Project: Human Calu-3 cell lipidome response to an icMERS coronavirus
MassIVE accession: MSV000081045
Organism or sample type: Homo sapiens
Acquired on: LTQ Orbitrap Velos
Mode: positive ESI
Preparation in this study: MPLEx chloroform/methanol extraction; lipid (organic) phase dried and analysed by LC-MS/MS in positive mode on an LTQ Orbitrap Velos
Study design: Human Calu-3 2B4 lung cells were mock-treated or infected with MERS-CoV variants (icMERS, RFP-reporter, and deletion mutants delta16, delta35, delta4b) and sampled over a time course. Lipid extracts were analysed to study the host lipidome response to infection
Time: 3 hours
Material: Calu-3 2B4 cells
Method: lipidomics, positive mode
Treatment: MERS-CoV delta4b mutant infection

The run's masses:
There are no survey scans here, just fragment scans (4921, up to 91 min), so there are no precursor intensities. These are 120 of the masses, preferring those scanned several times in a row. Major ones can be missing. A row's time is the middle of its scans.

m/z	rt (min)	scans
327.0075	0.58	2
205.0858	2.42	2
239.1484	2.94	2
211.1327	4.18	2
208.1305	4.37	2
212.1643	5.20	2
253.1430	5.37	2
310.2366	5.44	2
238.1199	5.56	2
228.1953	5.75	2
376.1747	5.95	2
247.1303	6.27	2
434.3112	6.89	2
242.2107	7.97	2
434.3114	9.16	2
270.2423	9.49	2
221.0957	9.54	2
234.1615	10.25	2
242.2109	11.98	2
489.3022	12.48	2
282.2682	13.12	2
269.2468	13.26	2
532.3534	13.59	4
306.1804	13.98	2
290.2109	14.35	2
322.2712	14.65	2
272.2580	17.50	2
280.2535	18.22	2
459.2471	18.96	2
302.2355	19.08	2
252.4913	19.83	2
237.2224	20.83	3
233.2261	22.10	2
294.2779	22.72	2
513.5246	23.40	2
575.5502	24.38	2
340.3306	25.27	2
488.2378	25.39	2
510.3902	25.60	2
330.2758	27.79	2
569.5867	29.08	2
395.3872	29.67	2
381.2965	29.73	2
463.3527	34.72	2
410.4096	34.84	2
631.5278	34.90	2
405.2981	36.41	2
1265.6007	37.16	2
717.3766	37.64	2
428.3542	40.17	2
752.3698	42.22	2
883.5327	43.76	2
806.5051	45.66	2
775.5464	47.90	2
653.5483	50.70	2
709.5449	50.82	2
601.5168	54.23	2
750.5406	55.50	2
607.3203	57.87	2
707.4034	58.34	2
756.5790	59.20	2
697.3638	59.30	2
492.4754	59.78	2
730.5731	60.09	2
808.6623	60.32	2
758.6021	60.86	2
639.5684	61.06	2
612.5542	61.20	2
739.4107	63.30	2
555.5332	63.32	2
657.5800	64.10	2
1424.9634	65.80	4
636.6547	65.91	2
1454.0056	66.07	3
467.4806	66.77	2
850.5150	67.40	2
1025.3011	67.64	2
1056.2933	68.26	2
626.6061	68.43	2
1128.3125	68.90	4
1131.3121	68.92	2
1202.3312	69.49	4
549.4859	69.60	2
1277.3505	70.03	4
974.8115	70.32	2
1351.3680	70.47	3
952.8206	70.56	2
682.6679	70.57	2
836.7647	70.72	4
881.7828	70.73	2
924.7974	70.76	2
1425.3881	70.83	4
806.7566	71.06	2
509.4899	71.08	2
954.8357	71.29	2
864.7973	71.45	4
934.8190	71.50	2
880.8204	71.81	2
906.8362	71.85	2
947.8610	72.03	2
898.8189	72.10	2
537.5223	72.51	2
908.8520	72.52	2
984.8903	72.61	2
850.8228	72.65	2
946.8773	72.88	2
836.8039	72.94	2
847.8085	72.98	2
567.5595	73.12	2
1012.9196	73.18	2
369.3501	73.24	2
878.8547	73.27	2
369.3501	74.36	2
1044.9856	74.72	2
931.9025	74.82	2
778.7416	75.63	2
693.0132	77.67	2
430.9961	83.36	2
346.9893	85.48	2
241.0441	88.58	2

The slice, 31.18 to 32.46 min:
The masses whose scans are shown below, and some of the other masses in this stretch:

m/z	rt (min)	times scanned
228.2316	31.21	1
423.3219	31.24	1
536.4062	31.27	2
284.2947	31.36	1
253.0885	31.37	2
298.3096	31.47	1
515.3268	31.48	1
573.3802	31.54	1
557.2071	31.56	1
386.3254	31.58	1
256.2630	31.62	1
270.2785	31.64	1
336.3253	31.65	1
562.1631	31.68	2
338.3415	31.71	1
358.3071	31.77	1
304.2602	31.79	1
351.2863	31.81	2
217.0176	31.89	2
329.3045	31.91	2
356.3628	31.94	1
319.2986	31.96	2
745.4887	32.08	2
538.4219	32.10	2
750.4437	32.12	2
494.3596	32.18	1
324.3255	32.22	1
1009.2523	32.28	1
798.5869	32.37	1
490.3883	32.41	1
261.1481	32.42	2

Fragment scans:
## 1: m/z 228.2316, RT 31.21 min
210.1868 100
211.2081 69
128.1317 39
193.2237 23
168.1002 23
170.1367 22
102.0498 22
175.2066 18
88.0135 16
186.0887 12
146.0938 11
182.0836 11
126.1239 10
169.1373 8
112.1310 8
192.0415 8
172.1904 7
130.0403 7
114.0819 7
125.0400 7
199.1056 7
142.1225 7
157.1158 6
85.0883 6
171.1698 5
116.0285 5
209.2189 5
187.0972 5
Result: Best ion formula, uncertain: C14H30NO+. Some main peaks are unassigned, so the spectrum may be mixed.

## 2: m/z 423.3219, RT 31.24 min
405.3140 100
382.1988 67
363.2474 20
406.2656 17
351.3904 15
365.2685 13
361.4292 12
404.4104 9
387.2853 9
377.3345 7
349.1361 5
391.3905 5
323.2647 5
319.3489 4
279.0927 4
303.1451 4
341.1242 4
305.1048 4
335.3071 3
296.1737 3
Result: Best ion formula, uncertain: C27H44NaO2+. Another ion of the same compound would help confirm this.

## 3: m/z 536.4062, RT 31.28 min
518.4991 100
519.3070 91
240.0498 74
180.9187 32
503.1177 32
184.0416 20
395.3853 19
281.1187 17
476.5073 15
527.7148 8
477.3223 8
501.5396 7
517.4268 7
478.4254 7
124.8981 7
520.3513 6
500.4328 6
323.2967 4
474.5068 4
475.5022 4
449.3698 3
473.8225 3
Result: Best ion formula, uncertain: C28H59NO6P+.

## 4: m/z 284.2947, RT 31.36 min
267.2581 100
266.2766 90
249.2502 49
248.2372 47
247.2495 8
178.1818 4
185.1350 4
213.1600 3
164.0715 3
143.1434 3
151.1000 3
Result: Best ion formula, uncertain: C18H38NO+. This scan alone may not settle the call. Some main peaks are unassigned, so the spectrum may be mixed.

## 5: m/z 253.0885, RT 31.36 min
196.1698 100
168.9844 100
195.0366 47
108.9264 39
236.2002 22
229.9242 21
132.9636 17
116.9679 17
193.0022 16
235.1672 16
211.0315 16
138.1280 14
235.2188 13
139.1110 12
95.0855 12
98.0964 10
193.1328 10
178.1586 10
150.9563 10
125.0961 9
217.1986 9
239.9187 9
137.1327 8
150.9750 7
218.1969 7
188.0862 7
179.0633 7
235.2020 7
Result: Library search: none. No confident formula. Low-mass fragments fit 125.0961 C8H13O+, 95.0855 C7H11+.

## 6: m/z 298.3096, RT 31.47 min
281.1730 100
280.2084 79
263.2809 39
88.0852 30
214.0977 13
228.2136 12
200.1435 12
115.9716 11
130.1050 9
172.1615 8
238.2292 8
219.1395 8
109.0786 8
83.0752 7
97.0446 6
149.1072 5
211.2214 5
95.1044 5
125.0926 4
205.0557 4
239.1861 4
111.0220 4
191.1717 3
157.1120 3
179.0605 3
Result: Best ion formula, uncertain: C19H40NO+.

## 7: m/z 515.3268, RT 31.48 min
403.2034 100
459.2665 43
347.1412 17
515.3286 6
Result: Ion C31H48O4P+, likely [M+H]+ of C31H47O4P; structure open. Estimated probability 0.85.
Fragment ions: 347.1412 C19H24O4P+; 403.2034 C23H32O4P+; 459.2665 C27H40O4P+; 515.3286 C31H48O4P+ (precursor)

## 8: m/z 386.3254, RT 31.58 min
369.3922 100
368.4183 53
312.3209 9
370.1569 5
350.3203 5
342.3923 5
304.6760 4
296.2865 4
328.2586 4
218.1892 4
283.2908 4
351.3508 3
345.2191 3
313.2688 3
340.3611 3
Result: Best ion formula, uncertain: C22H44NO4+. Some main peaks are unassigned, so the spectrum may be mixed.

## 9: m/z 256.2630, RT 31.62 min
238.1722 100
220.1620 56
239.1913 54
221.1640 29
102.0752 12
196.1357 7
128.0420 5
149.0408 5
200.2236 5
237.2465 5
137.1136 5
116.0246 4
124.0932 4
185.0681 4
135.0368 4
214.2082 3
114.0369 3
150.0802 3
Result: Best ion formula, uncertain: C16H34NO+. This scan alone may not settle the call. Some main peaks are unassigned, so the spectrum may be mixed.

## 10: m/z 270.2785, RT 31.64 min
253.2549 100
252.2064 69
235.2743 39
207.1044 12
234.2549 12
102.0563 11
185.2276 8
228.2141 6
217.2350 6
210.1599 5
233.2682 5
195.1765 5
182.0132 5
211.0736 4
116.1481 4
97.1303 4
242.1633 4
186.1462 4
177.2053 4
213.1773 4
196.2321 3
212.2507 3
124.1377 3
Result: Best ion formula, uncertain: C17H36NO+. Some main peaks are unassigned, so the spectrum may be mixed.

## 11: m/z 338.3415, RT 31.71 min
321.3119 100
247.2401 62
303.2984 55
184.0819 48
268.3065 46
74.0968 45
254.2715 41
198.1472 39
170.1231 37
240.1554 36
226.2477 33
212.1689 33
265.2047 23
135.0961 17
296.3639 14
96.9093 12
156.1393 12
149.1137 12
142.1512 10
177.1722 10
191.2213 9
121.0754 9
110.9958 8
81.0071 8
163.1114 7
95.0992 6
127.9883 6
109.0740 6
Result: Best ion formula, uncertain: C22H44NO+. This scan alone may not settle the call. Some main peaks are unassigned, so the spectrum may be mixed.

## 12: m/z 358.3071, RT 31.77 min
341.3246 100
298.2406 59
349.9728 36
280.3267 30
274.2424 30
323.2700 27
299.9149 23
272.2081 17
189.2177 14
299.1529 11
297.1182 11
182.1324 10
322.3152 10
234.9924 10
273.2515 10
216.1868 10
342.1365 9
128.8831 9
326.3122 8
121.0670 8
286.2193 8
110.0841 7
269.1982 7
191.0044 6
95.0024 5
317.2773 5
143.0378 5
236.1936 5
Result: The ion is C22H41NNaO+. Another ion of the same compound would help confirm this.

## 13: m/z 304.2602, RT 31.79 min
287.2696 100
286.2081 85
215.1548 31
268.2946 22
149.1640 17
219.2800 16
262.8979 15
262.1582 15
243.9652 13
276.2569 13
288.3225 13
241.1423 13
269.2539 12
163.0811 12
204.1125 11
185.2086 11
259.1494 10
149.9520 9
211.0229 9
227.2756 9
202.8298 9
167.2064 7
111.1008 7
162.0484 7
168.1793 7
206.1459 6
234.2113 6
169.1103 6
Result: Best ion formula, uncertain: C18H35NNaO+. Another ion of the same compound would help confirm this. Some main peaks are unassigned, so the spectrum may be mixed.

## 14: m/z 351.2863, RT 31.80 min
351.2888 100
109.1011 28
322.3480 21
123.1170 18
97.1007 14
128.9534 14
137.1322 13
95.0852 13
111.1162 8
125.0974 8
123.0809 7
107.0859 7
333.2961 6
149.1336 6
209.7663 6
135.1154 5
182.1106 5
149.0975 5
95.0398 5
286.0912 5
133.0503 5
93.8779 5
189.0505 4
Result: Best ion formula, uncertain: C20H40NaO3+. Another ion of the same compound would help confirm this. Estimated probability 0.76.
Fragment ions: 95.0852 C7H11+; 97.1007 C7H13+; 107.0859 C8H11+; 109.1011 C8H13+; 111.1162 C8H15+; 123.0809 C8H11O+; 123.1170 C9H15+; 137.1322 C10H17+; 351.2888 C20H40NaO3+ (precursor)

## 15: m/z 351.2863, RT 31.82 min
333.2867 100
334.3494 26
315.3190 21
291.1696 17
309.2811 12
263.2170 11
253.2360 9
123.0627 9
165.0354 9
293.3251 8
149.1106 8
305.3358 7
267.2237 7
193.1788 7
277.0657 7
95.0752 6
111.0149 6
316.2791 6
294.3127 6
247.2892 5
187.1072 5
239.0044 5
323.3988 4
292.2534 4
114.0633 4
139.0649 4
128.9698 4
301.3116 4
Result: Best ion formula, uncertain: C20H40NaO3+. Another ion of the same compound would help confirm this. Some main peaks are unassigned, so the spectrum may be mixed.

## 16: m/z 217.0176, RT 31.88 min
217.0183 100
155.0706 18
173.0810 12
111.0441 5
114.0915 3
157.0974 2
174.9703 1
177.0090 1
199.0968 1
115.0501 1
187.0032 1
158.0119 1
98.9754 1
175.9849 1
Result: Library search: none. No confident formula. Low-mass fragments fit 111.0441 C6H7O2+.

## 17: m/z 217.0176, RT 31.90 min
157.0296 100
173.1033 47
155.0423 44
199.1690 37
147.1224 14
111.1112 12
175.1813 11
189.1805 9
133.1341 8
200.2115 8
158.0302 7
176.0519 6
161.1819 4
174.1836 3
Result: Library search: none. No confident formula.

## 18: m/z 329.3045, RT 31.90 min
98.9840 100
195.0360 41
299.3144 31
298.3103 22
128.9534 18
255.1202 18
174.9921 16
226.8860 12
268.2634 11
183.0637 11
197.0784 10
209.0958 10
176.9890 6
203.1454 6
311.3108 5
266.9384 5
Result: The ion is C20H41O3+. This scan alone may not settle the call.

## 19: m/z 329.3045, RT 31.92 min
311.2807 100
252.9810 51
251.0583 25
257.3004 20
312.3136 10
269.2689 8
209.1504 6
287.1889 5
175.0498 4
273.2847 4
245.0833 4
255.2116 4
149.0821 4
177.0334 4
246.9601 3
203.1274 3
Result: The ion is C20H41O3+. This scan alone may not settle the call. Some main peaks are unassigned, so the spectrum may be mixed.

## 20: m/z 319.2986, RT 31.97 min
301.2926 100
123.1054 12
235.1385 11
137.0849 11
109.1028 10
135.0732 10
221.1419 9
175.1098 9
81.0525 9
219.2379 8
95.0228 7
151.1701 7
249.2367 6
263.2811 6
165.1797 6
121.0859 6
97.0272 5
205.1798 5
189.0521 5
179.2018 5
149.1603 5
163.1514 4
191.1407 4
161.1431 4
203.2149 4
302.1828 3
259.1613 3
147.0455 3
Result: The ion is C22H39O+. This scan alone may not settle the call.

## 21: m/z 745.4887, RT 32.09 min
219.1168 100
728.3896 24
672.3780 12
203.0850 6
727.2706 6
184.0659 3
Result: Tentatively CC(C)(C)c1cc(O)ccc1Cn1c(=O)n(Cc2cc(C(C)(C)C)c(O)c(C(C)(C)C)c2)c(=O)n(Cc2cc(C(C)(C)C)c(O)c(C(C)(C)C)c2)c1=O or a related isomer (C44H61N3O6, [M+NH4]+). Another ion of the same compound would help confirm this. Estimated probability 0.51.
Fragment ions: 203.0850 C16H11+; 219.1168 C17H15+

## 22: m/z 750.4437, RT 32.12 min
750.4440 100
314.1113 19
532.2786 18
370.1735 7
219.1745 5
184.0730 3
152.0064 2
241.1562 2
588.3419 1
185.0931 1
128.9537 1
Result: Comes out with scan 21, and together they fit one molecule, C44H61N3O6, as [M+NH4]+ there and [M+Na]+ here. So this ion is probably C44H61N3NaO6+.
Fragment ions: 152.0064 C3H3N3NaO3+; 219.1745 C15H23O+; 241.1562 C15H22NaO+; 314.1113 C14H17N3NaO4+; 370.1735 C18H25N3NaO4+; 532.2786 C29H39N3NaO5+; 750.4440 C44H61N3NaO6+ (precursor)
Ranked candidates for C44H61N3O6 [M+Na]+: CC(C)(C)c1cc(Cn2c(=O)n(Cc3cc(C(C)(C)C)c(O)c(C(C)(C)C)c3)c(=O)n(Cc3cc(C(C)(C)C)c(O)c(C(C)(C)C)c3)c2=O)ccc1O, p=0.24; CCCCc1cc(O)ccc1Cn1c(=O)n(Cc2cc(CCCC)c(O)c(CCCC)c2)c(=O)n(Cc2cc(CCCC)c(O)c(CCCC)c2)c1=O, p=0.03; none of these, p=0.73

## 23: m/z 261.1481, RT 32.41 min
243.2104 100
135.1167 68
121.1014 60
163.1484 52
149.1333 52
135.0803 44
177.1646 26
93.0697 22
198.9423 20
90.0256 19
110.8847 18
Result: Best ion formula, uncertain: C16H21O3+. Estimated probability 0.81.
Fragment ions: 93.0697 C7H9+; 121.1014 C9H13+; 135.0803 C9H11O+; 135.1167 C10H15+; 149.1333 C11H17+; 163.1484 C12H19+; 177.1646 C13H21+

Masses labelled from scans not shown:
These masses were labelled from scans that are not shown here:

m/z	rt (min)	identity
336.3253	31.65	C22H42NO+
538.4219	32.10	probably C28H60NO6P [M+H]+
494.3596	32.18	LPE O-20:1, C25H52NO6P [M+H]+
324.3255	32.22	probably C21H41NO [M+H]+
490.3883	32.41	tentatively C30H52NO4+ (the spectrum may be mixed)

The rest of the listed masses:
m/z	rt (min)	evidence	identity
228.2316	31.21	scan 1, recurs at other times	tentatively C14H30NO+ (the spectrum may be mixed) (perhaps background, or a peak's tail)
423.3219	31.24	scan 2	tentatively C27H44NaO2+
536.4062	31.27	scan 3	tentatively C28H59NO6P+
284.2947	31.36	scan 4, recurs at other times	tentatively C18H38NO+ (the spectrum may be mixed) (perhaps background, or a peak's tail)
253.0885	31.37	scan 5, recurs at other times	unlabelled (perhaps background, or a peak's tail)
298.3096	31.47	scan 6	tentatively C19H40NO+
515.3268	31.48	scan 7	probably C31H47O4P [M+H]+
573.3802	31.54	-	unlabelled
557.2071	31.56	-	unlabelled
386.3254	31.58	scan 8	tentatively C22H44NO4+ (the spectrum may be mixed)
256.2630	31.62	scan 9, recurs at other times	tentatively C16H34NO+ (the spectrum may be mixed) (perhaps background, or a peak's tail)
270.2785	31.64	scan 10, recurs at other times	tentatively C17H36NO+ (the spectrum may be mixed) (perhaps background, or a peak's tail)
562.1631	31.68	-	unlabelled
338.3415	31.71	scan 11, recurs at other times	tentatively C22H44NO+ (the spectrum may be mixed) (perhaps background, or a peak's tail)
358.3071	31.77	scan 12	probably C22H41NNaO+
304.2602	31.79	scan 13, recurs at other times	tentatively C18H35NNaO+ (the spectrum may be mixed) (perhaps background, or a peak's tail)
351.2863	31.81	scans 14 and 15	tentatively C20H40NaO3+
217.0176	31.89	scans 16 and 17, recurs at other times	unlabelled (perhaps background, or a peak's tail)
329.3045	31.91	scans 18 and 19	probably C20H41O3+
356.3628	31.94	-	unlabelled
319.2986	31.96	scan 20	probably C22H39O+
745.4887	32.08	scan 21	tentatively CC(C)(C)c1cc(O)ccc1Cn1c(=O)n(Cc2cc(C(C)(C)C)c(O)c(C(C)(C)C)c2)c(=O)n(Cc2cc(C(C)(C)C)c(O)c(C(C)(C)C)c2)c1=O or an isomer, C44H61N3O6 [M+NH4]+, usually a lab contaminant
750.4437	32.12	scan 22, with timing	probably [M+Na]+ of the molecule that gives 745.4887 (C44H61N3O6), usually a lab contaminant
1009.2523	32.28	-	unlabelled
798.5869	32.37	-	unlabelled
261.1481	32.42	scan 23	tentatively C16H21O3+

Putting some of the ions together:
- At 32.08 min, 2 masses probably come from one molecule, tentatively CC(C)(C)c1cc(O)ccc1Cn1c(=O)n(Cc2cc(C(C)(C)C)c(O)c(C(C)(C)C)c2)c(=O)n(Cc2cc(C(C)(C)C)c(O)c(C(C)(C)C)c2)c1=O or an isomer (C44H61N3O6), usually a lab contaminant: 745.4887 [M+NH4]+ and 750.4437 [M+Na]+.